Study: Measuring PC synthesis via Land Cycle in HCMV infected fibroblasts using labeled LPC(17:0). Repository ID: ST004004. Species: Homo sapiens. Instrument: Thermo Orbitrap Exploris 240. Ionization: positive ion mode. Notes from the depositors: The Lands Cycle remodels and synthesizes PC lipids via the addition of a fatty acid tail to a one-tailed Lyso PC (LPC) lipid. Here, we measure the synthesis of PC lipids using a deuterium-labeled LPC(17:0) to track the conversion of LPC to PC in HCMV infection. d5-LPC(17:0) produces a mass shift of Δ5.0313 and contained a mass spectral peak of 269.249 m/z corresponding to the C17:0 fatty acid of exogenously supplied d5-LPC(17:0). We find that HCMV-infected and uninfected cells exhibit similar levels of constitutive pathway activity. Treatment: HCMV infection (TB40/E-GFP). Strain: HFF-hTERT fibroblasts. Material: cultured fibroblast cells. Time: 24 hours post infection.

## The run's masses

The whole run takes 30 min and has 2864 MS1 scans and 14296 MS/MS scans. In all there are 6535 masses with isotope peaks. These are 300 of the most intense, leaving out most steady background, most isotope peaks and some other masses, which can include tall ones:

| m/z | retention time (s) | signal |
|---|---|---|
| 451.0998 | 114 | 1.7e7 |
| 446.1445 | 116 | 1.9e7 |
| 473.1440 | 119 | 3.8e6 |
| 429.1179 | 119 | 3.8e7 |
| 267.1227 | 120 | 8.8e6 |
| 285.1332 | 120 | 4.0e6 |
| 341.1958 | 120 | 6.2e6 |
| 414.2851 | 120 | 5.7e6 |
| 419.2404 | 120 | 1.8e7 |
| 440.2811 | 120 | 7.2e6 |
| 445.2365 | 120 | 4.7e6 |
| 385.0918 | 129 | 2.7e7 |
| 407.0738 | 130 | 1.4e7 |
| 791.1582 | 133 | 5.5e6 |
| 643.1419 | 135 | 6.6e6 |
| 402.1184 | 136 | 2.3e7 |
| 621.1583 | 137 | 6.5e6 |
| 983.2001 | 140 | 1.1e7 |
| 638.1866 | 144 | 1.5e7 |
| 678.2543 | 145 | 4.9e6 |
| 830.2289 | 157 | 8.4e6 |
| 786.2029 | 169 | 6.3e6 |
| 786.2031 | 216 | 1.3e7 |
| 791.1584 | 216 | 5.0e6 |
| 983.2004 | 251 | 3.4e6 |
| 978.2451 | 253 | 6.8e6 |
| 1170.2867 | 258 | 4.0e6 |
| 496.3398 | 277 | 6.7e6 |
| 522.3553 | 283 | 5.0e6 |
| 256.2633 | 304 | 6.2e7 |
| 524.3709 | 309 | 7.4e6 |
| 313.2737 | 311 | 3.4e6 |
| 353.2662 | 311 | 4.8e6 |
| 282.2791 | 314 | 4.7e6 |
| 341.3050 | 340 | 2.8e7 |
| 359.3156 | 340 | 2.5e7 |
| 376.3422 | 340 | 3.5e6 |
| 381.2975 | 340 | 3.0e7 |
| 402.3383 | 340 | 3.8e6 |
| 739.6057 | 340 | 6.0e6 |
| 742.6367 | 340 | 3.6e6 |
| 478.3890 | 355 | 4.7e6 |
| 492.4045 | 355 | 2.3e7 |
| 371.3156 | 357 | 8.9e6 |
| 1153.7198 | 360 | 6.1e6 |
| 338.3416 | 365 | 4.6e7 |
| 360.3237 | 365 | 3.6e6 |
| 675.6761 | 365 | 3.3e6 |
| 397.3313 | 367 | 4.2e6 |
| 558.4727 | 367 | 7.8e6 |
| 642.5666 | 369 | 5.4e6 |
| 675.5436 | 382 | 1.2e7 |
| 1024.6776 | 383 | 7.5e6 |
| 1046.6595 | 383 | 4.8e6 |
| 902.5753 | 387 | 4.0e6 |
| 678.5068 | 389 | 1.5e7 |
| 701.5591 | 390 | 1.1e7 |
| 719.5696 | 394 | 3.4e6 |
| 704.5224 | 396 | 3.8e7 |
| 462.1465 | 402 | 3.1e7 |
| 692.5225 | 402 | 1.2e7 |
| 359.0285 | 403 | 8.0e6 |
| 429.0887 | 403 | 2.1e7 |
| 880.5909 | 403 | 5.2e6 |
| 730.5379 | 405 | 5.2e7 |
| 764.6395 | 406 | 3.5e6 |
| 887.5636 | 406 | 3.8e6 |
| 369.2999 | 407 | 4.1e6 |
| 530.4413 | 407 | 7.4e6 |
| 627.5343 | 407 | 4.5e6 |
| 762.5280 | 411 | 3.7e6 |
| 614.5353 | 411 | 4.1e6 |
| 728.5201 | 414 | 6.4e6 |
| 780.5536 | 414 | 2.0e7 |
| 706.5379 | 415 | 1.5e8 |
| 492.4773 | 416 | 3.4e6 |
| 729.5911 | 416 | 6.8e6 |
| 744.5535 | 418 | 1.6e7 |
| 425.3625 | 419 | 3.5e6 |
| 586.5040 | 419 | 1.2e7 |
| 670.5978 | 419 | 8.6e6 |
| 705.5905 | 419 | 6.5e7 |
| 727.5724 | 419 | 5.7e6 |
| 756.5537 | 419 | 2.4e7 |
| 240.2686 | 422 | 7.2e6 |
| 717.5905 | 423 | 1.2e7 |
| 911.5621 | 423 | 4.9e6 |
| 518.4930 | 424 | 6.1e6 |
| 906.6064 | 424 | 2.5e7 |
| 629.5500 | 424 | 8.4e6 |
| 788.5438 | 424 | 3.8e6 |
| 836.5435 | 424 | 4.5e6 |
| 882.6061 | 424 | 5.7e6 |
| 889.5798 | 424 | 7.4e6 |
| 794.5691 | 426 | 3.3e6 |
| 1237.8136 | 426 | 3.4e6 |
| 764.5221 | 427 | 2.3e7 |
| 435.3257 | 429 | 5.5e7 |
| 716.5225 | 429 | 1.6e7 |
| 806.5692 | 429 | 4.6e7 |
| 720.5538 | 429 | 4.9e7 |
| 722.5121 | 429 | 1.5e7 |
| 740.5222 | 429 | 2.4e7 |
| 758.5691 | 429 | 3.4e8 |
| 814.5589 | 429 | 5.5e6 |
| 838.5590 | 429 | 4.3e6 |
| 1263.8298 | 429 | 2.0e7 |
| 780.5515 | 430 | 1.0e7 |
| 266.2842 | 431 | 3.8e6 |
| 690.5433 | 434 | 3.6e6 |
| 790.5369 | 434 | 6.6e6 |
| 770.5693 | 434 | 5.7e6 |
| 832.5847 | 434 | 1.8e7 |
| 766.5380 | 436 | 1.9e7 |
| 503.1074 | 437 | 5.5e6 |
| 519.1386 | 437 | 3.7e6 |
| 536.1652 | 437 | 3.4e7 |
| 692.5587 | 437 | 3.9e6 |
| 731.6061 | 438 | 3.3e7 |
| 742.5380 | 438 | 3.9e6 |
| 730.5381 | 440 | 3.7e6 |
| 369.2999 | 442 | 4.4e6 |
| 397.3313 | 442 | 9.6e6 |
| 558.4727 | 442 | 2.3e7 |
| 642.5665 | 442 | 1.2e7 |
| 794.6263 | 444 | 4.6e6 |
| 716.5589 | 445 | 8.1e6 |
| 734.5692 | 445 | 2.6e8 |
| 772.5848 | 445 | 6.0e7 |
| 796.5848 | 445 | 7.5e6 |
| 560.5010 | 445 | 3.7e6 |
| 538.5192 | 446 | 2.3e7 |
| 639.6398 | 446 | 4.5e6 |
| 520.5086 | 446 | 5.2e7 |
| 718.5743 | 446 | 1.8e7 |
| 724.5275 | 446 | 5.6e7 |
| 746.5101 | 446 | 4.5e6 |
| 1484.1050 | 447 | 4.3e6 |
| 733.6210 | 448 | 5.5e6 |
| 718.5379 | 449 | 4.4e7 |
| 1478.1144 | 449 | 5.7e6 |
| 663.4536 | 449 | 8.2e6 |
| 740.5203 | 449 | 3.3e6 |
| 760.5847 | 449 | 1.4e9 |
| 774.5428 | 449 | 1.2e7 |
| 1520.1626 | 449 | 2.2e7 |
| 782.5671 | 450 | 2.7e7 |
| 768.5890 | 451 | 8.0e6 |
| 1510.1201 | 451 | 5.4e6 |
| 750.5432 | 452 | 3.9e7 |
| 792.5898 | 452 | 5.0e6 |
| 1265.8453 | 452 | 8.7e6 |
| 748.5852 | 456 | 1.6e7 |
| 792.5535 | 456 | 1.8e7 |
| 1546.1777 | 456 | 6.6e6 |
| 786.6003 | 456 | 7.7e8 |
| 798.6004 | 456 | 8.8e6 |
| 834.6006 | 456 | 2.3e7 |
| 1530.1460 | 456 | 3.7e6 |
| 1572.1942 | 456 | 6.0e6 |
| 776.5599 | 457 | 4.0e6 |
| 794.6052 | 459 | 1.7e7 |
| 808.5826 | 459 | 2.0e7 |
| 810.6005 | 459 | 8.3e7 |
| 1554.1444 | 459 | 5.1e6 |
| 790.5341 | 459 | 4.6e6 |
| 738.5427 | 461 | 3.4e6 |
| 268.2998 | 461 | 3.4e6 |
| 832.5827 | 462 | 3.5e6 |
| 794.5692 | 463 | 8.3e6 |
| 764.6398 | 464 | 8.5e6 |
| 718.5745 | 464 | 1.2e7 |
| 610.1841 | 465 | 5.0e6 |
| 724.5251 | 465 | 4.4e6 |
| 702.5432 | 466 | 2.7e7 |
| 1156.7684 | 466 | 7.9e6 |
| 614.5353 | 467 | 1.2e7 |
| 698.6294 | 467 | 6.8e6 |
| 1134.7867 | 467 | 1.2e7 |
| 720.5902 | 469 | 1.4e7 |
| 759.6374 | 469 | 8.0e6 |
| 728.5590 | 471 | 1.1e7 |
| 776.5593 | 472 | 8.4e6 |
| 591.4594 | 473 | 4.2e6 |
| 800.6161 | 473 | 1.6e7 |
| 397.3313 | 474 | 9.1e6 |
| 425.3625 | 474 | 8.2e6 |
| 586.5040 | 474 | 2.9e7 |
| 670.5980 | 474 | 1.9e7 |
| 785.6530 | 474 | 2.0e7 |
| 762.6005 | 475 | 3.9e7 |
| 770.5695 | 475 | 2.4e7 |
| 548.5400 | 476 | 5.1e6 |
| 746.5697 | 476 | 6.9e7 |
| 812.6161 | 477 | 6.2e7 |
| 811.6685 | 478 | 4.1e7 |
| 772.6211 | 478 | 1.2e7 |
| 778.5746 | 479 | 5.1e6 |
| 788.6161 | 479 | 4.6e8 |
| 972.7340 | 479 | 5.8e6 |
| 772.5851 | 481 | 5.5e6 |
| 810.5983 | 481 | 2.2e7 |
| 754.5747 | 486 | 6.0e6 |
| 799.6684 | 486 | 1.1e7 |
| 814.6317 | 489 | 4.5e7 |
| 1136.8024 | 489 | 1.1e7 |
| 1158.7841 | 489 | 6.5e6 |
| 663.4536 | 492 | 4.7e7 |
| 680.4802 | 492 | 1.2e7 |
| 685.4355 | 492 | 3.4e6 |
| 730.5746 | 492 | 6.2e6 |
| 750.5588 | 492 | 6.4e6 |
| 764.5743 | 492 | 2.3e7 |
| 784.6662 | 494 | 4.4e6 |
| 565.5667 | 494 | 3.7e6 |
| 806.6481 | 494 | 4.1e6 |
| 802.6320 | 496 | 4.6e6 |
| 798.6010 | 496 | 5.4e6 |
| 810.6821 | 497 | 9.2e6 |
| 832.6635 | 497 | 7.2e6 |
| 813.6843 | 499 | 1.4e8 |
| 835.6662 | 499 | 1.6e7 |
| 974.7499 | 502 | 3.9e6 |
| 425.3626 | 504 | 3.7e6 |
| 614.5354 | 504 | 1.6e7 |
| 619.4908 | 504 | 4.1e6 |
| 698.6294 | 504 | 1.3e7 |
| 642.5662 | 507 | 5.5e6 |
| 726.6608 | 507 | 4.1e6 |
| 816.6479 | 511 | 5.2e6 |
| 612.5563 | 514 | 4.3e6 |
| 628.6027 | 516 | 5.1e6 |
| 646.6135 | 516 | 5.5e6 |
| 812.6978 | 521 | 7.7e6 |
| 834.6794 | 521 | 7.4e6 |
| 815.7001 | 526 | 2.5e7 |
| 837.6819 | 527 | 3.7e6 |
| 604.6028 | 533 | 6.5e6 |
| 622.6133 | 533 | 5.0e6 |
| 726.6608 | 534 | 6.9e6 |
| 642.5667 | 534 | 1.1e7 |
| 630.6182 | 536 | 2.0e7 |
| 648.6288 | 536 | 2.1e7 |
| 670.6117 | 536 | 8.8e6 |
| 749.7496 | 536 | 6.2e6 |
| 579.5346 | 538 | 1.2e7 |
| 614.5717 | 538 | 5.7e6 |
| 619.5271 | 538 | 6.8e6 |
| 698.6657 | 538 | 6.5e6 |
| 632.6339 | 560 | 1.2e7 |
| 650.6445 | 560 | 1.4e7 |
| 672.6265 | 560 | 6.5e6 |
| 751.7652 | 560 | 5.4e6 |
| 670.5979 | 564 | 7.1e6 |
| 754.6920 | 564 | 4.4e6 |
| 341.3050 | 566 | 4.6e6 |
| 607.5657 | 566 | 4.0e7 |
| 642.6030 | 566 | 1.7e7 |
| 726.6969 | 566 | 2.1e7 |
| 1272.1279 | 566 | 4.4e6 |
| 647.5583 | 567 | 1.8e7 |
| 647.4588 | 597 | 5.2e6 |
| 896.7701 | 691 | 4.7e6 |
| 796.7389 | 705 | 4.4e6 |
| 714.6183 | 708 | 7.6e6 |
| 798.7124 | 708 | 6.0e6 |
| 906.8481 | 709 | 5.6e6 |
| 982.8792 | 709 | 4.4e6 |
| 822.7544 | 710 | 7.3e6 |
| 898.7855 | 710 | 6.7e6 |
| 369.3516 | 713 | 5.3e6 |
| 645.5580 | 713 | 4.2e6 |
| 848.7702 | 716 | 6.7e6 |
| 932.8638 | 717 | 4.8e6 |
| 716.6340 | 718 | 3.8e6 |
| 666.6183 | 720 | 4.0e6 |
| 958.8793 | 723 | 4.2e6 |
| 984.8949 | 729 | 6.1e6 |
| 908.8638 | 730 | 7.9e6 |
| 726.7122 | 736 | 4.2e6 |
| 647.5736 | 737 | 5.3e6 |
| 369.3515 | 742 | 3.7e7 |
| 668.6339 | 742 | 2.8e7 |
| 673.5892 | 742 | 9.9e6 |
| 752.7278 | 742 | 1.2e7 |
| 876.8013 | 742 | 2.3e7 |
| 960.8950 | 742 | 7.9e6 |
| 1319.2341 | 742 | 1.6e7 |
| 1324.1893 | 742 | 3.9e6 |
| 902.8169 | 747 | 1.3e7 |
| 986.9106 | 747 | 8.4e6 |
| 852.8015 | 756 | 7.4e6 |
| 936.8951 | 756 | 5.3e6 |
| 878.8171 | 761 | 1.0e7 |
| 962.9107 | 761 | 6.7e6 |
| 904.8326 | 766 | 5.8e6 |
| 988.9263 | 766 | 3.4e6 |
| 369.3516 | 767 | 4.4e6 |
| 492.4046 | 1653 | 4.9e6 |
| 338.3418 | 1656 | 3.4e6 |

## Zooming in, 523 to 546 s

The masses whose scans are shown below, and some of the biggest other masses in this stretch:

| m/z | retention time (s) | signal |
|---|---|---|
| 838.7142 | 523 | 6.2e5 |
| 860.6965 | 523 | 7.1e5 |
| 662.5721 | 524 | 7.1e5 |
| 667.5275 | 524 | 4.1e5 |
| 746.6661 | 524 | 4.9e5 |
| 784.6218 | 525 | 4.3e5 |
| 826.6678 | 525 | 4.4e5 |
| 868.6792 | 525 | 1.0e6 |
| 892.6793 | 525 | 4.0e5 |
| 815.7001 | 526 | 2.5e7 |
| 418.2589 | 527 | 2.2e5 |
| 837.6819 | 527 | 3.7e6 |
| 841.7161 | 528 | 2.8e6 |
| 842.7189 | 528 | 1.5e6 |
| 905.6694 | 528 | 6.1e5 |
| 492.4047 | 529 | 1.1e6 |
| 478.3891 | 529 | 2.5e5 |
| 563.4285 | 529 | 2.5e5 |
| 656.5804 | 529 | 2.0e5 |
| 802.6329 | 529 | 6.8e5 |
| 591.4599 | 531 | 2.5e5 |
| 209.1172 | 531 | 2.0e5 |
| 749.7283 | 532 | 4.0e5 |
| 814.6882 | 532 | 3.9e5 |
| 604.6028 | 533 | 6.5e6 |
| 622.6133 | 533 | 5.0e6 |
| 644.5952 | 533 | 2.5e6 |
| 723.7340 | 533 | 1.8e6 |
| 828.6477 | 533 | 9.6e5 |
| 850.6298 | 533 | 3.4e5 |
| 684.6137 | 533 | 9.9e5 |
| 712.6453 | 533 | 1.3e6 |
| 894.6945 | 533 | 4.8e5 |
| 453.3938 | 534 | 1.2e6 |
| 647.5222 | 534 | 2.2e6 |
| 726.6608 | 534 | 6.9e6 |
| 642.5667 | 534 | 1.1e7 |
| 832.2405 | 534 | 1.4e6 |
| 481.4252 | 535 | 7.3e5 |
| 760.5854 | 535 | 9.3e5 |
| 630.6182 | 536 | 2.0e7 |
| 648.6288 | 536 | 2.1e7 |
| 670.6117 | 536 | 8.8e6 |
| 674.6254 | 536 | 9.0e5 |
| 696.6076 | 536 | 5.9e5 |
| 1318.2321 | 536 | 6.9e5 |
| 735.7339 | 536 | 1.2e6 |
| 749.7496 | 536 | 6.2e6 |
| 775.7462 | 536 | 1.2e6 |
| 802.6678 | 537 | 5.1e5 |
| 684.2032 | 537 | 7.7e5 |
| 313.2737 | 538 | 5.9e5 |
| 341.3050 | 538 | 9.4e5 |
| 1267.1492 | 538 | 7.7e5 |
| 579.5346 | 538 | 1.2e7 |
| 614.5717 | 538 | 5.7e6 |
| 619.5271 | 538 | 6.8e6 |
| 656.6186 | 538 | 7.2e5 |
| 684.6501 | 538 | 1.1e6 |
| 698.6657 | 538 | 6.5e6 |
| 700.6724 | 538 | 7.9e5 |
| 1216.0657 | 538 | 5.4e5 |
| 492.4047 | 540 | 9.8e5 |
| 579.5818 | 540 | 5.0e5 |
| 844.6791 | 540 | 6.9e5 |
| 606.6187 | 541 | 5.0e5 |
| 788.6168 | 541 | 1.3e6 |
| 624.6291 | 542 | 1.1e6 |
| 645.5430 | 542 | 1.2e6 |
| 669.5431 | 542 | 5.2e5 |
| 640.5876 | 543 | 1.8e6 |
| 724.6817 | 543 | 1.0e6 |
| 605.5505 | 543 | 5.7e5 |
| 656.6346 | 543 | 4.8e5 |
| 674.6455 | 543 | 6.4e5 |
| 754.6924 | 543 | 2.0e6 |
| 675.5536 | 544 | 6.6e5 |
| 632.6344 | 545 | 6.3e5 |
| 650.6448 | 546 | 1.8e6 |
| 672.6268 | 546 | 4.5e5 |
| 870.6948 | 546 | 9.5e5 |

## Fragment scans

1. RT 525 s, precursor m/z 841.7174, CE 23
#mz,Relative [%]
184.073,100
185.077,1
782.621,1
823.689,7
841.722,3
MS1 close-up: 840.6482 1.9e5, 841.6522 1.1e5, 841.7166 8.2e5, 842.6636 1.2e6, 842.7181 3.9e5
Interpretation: Lipid SM 44:2;O2 (C49H97N2O6P, [M+H]+); chains and positions are not fixed. A better scan would help confirm this.

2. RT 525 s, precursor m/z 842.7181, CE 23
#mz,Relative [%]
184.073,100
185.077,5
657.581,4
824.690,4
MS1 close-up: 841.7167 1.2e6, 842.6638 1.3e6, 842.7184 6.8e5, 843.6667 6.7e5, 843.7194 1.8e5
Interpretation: Lipid SM 44:2;O2 (C49H97N2O6P, [M+H]+); chains and positions are not fixed. What was isolated is the M+1 isotope of that ion. The spectrum may be mixed.

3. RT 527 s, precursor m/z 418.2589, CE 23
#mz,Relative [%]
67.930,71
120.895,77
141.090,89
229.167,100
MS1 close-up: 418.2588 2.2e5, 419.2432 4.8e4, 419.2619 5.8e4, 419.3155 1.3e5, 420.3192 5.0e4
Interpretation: Best ion formula, uncertain: C24H36NO5+.

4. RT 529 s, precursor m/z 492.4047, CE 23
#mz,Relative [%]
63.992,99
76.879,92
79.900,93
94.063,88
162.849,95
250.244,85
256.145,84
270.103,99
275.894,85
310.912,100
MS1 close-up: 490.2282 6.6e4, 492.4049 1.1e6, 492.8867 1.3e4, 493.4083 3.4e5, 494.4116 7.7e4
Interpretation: Best ion formula, uncertain: C30H54NO4+. A better scan would help confirm this. Some main peaks are unassigned, so the spectrum may be mixed.

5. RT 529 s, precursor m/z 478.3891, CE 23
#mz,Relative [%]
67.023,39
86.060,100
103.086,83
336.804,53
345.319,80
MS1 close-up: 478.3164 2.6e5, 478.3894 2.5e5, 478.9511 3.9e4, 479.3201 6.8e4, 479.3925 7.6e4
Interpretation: Best ion formula, uncertain: C29H52NO4+. A better scan would help confirm this. Some main peaks are unassigned, so the spectrum may be mixed. The spectrum may be mixed.

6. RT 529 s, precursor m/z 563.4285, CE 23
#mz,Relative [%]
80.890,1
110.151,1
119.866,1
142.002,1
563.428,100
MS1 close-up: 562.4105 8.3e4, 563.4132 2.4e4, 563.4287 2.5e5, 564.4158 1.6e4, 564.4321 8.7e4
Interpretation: Best ion formula, uncertain: C32H60NaO6+. A better scan would help confirm this.

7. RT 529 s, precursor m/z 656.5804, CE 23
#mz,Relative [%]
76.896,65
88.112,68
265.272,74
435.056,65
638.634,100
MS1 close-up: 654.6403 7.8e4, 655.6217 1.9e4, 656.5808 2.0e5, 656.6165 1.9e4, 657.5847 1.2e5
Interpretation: Best ion formula, uncertain: C39H78NO6+. A better scan would help confirm this.

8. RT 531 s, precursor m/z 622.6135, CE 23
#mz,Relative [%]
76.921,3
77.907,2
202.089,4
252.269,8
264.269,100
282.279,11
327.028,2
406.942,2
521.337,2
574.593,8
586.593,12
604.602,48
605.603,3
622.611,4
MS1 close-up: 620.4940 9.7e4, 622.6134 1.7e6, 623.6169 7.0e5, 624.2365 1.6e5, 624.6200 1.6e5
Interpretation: [M+H]+ of Cer 18:1;O2/22:0, C40H79NO3 (rule-based lipid annotation).

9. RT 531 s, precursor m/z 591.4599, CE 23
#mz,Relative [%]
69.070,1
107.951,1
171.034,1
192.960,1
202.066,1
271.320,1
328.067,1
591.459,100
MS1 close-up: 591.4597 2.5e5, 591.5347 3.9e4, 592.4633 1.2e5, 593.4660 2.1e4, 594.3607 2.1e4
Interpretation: Best ion formula, uncertain: C34H64NaO6+. A better scan would help confirm this.

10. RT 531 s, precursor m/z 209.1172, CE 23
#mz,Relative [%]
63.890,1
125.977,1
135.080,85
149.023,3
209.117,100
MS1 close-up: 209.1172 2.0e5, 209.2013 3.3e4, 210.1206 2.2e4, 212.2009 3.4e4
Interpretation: The ion is C12H17O3+.

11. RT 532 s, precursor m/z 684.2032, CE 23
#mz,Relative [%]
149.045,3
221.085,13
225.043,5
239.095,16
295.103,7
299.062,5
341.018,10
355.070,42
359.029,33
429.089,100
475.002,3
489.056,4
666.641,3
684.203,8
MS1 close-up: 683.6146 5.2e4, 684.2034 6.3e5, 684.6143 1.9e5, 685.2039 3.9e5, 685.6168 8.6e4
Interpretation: Reads as siloxane background ion.

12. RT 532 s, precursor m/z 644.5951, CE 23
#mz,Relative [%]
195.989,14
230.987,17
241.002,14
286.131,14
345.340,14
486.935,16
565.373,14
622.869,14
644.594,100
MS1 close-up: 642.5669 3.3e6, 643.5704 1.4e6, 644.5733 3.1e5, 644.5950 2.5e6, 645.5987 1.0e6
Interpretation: Comes out with scan 8, and the two masses fit one molecule, C40H79NO3, as [M+H]+ there and [M+Na]+ here. That would make the ion C40H79NNaO3+.

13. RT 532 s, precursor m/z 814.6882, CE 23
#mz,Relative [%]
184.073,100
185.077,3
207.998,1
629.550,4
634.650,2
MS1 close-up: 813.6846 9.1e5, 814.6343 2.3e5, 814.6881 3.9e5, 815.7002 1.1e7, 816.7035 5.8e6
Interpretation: Lipid SM 42:2;O2 (C47H93N2O6P, [M+H]+); chains and positions are not fixed. What was isolated is the M+1 isotope of that ion. The spectrum may be mixed.

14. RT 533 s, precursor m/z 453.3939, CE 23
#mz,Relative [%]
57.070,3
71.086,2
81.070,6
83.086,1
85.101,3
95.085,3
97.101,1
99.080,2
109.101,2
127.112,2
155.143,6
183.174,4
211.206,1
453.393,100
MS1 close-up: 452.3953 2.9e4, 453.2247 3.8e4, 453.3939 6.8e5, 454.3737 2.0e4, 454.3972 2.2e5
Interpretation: The ion is C28H53O4+. May be an in-source fragment.

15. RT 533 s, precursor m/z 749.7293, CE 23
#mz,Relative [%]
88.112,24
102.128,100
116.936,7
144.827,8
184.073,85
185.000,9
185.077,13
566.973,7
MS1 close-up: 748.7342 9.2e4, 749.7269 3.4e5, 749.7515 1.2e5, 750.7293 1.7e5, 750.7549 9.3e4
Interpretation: No confident match or formula.

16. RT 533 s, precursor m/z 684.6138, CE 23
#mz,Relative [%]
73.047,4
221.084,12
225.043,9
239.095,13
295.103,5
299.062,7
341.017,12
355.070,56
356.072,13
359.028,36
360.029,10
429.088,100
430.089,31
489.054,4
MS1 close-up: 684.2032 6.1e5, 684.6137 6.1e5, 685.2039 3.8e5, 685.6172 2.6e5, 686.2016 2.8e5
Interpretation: Reads as siloxane background ion. The spectrum may be mixed.

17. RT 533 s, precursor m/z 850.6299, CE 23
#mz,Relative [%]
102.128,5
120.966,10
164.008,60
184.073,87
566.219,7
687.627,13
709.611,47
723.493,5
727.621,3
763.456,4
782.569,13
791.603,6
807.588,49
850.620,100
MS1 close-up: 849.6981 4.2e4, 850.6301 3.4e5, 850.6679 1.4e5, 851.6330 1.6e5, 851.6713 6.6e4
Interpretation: Neutral losses: C2H8NO4P to 709.611. Best ion formula, uncertain: C47H90NNaO8P+.

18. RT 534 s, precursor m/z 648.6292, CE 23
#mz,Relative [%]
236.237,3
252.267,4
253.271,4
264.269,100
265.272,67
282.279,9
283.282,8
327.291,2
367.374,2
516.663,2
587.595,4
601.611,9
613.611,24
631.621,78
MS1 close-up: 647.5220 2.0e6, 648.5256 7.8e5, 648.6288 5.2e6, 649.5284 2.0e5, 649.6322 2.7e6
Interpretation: [M+H]+ of Cer 18:1;O2/24:1, C42H81NO3 (rule-based lipid annotation).

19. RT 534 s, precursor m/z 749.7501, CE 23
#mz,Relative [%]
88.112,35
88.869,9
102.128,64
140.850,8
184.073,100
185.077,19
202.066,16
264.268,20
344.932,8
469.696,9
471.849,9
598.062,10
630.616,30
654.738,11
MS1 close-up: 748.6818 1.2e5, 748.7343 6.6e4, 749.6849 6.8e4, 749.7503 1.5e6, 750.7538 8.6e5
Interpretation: Unassigned.

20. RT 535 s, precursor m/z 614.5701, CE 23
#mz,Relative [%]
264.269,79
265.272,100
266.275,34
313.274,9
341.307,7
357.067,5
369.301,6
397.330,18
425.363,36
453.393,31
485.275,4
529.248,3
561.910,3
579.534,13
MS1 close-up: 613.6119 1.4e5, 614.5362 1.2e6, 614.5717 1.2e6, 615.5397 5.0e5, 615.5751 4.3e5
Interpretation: Best ion formula, uncertain: C37H76NO5+. Some main peaks are unassigned, so the spectrum may be mixed. The spectrum may be mixed.

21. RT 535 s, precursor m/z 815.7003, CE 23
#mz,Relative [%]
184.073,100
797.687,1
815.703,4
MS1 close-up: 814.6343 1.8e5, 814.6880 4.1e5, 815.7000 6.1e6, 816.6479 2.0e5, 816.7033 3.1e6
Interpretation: Ion C47H96N2O6P+, likely [M+H]+ of C47H95N2O6P; structure open.

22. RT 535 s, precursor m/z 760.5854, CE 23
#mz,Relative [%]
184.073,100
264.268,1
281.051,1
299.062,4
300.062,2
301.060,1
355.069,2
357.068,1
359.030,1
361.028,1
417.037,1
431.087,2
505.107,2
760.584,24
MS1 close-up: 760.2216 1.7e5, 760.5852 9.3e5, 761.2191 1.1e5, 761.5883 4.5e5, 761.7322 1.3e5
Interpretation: phosphatidylcholine; PC 34:1; C42H82NO8P; [M+H]+.

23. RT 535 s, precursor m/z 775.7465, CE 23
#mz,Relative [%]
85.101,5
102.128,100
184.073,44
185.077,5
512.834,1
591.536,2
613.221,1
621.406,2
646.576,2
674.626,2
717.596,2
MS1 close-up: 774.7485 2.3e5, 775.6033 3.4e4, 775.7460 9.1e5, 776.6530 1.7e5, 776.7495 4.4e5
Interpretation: Not annotated.

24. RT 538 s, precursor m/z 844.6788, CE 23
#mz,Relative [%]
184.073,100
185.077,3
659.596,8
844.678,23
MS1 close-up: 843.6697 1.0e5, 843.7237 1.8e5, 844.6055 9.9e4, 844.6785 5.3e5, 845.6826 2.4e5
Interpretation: Ion C48H95NO8P+, likely [M+H]+ of C48H94NO8P; structure open.

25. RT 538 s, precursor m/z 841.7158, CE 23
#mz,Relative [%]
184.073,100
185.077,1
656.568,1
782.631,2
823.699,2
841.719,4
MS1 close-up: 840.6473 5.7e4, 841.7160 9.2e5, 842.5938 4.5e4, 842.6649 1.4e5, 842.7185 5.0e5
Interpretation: Fragments are those of a sphingomyelin. Mass fits SM 44:2;O2, C49H97N2O6P, as [M+H]+.

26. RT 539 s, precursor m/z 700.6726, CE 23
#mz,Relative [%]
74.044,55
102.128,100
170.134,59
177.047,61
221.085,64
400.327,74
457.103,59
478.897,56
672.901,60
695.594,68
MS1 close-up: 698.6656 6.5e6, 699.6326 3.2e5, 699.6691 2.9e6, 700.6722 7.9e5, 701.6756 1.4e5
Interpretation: Best ion formula, uncertain: C43H88NO5+. What was isolated is the M+2 isotope of that ion.

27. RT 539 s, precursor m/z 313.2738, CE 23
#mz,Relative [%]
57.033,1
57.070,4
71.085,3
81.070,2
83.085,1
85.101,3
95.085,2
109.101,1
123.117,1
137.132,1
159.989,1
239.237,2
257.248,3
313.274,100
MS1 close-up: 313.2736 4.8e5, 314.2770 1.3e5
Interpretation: The ion is C19H37O3+.

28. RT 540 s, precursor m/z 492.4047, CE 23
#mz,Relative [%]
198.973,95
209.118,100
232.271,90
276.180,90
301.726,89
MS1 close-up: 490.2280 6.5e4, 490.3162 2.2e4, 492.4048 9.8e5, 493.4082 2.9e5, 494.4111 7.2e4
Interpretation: Best ion formula, uncertain: C30H54NO4+. A better scan would help confirm this. Some main peaks are unassigned, so the spectrum may be mixed.

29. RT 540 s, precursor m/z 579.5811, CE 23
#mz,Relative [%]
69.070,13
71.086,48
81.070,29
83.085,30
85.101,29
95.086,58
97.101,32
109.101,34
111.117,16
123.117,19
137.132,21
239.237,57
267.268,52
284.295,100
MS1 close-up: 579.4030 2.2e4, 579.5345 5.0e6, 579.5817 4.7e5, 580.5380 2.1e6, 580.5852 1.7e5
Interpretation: Best ion formula, uncertain: C37H75N2O2+. The spectrum may be mixed.
Structure candidates for C37H74N2O2 [M+H]+, most likely first:
N-[(octadecanoylamino)methyl]octadecanamide, CCCCCCCCCCCCCCCCCC(=O)NCNC(=O)CCCCCCCCCCCCCCCCC, p=0.39
CC(C)CCCCCCCCCCCCCCC(=O)NCNC(=O)CCCCCCCCCCCCCCC(C)C, p=0.07
none of these, p=0.54

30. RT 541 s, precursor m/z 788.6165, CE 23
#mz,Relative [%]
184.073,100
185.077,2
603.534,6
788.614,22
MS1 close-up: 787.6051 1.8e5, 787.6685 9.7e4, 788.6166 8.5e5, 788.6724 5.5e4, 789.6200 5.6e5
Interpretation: Lipid PC 36:1 (C44H86NO8P, [M+H]+); chains and positions are not fixed.

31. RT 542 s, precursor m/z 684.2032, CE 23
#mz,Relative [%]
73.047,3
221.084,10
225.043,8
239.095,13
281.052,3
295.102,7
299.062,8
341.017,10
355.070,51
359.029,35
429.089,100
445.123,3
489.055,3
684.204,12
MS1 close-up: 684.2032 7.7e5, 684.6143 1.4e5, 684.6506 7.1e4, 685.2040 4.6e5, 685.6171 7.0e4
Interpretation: Reads as siloxane background ion.

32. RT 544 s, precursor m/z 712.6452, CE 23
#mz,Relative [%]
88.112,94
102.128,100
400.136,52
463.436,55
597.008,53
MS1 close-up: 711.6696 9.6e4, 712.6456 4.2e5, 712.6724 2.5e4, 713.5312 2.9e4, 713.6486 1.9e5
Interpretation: The ion is C43H86NO6+.

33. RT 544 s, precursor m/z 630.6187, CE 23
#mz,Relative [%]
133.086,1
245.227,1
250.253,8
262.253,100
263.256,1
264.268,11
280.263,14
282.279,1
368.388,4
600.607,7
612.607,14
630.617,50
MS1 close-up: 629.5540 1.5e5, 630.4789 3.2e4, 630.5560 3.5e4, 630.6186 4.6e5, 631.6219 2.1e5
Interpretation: Elutes with scan 18, and together they fit one molecule, C42H81NO3, as [M+H]+ there and [M+H-H2O]+ here. Tentatively the lipid Cer 42:2;O2 (C42H81NO3, [M+H-H2O]+).

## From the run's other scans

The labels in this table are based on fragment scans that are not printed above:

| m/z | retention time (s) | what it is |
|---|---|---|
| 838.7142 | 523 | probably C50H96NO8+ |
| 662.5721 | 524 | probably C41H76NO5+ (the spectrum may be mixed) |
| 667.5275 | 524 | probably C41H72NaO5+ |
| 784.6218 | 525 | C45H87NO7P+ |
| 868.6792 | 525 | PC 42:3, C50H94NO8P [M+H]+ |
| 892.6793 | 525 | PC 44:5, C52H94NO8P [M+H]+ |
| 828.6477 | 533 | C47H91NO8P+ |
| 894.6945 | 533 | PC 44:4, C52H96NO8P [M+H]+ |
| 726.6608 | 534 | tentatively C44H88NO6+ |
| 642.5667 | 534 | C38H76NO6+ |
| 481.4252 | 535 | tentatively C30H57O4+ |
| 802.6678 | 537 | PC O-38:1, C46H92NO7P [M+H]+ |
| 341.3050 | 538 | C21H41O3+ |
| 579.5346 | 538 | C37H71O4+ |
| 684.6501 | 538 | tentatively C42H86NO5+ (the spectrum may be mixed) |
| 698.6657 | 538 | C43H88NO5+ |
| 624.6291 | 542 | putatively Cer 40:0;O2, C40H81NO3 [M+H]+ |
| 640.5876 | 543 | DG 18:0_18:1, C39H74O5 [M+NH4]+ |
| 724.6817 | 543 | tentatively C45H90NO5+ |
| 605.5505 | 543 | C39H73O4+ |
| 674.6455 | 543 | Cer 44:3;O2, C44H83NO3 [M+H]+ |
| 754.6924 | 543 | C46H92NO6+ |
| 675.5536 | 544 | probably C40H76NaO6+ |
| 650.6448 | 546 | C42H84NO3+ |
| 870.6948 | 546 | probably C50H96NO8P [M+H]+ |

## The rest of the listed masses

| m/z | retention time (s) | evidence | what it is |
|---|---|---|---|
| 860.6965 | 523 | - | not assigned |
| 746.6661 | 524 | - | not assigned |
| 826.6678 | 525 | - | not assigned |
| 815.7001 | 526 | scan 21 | probably C47H95N2O6P [M+H]+ |
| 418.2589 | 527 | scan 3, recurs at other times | tentatively C24H36NO5+ (perhaps background, or a peak's tail) |
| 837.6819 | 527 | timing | probably [M+Na]+ of the molecule that gives 815.7001 (C47H95N2O6P) |
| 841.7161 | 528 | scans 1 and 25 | likely SM 44:2;O2, C49H97N2O6P [M+H]+ |
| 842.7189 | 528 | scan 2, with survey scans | probably an isotope peak of 841.7161 |
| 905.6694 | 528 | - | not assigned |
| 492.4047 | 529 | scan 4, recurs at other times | tentatively C30H54NO4+ (the spectrum may be mixed) (perhaps background, or a peak's tail) |
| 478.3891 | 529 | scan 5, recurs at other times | tentatively C29H52NO4+ (the spectrum may be mixed) (perhaps background, or a peak's tail) |
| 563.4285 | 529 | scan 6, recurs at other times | tentatively C32H60NaO6+ (perhaps background, or a peak's tail) |
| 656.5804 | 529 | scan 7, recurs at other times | tentatively C39H78NO6+ (perhaps background, or a peak's tail) |
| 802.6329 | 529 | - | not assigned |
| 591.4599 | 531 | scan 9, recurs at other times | tentatively C34H64NaO6+ (perhaps background, or a peak's tail) |
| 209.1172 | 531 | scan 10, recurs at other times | C12H17O3+ (perhaps background, or a peak's tail) |
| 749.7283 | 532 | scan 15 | not assigned |
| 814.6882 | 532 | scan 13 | perhaps an isotope peak of C47H94N2O6P+ |
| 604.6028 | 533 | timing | probably [M+H-H2O]+ of the molecule that gives 622.6133 (Cer 18:1;O2/22:0) |
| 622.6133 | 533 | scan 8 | Cer 18:1;O2/22:0, C40H79NO3 [M+H]+ |
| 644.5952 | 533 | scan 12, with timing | probably [M+Na]+ of the molecule that gives 622.6133 (Cer 18:1;O2/22:0) |
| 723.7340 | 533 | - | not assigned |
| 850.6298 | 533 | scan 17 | tentatively C47H90NNaO8P+ |
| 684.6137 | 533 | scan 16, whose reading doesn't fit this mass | not assigned |
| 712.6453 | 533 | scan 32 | C43H86NO6+ |
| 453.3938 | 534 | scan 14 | C28H53O4+ |
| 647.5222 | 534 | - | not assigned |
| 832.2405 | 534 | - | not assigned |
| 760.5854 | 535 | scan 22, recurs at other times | PC 34:1, C42H82NO8P [M+H]+ (perhaps background, or a peak's tail) |
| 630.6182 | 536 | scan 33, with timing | probably [M+H-H2O]+ of the molecule that gives 648.6288 (Cer 18:1;O2/24:1) |
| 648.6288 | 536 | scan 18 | Cer 18:1;O2/24:1, C42H81NO3 [M+H]+ |
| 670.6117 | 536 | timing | probably [M+Na]+ of the molecule that gives 648.6288 (Cer 18:1;O2/24:1) |
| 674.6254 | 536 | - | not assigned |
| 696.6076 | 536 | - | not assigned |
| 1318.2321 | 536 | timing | probably [2M+Na]+ of the molecule that gives 648.6288 (Cer 18:1;O2/24:1) |
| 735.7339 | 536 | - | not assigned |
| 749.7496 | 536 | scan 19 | not assigned |
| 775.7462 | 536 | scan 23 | not assigned |
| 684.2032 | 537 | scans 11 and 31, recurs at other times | probably a siloxane background ion (perhaps background, or a peak's tail) |
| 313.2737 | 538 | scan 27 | C19H37O3+ |
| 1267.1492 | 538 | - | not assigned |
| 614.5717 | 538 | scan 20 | tentatively C37H76NO5+ (the spectrum may be mixed), which with 619.5271 and 1216.0657 fits [M+NH4]+ of C37H72O5 |
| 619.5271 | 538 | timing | probably [M+Na]+ of the molecule that gives 614.5717 (tentatively C37H72O5) |
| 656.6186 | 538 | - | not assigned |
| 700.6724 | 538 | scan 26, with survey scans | probably an isotope peak of 698.6657 |
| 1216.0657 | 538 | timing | probably [2M+Na]+ of the molecule that gives 614.5717 (tentatively C37H72O5) |
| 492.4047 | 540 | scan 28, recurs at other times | tentatively C30H54NO4+ (the spectrum may be mixed) (perhaps background, or a peak's tail) |
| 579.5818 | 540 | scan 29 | tentatively C37H75N2O2+ (the spectrum may be mixed) |
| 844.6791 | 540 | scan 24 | probably C48H94NO8P [M+H]+ |
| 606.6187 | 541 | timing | probably [M+H-H2O]+ of the molecule that gives 624.6291 (putatively Cer 40:0;O2) |
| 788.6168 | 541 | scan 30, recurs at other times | PC 36:1, C44H86NO8P [M+H]+ (perhaps background, or a peak's tail) |
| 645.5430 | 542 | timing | probably [M+Na]+ of the molecule that gives 640.5876 (DG 18:0_18:1) |
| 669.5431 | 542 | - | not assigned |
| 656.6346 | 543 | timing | probably [M+H-H2O]+ of the molecule that gives 674.6455 (Cer 44:3;O2) |
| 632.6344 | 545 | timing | probably [M+H-H2O]+ of the molecule that gives 650.6448 (C42H83NO3) |
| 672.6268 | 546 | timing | probably [M+Na]+ of the molecule that gives 650.6448 (C42H83NO3) |

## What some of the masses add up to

- At 526 s, 2 masses probably come from one molecule, C47H95N2O6P: 815.7001 [M+H]+ and 837.6819 [M+Na]+.
- At 533 s, 3 masses probably come from one molecule, Cer 18:1;O2/22:0 (C40H79NO3): 622.6133 [M+H]+, 644.5952 [M+Na]+ and 604.6028 [M+H-H2O]+.
- At 536 s, 4 masses probably come from one molecule, Cer 18:1;O2/24:1 (C42H81NO3): 648.6288 [M+H]+, 670.6117 [M+Na]+, 630.6182 [M+H-H2O]+ and 1318.2321 [2M+Na]+.
- At 538 s, 3 masses probably come from one molecule, C37H72O5: 614.5717 [M+NH4]+, 619.5271 [M+Na]+ and 1216.0657 [2M+Na]+.
- At 542 s, 2 masses probably come from one molecule, putatively Cer 40:0;O2 (C40H81NO3): 624.6291 [M+H]+ and 606.6187 [M+H-H2O]+.
- At 543 s, 2 masses probably come from one molecule, DG 18:0_18:1 (C39H74O5): 640.5876 [M+NH4]+ and 645.5430 [M+Na]+.
- At 543 s, 2 masses probably come from one molecule, Cer 44:3;O2 (C44H83NO3): 674.6455 [M+H]+ and 656.6346 [M+H-H2O]+.
- At 546 s, 3 masses probably come from one molecule, C42H83NO3: 650.6448 [M+H]+, 672.6268 [M+Na]+ and 632.6344 [M+H-H2O]+.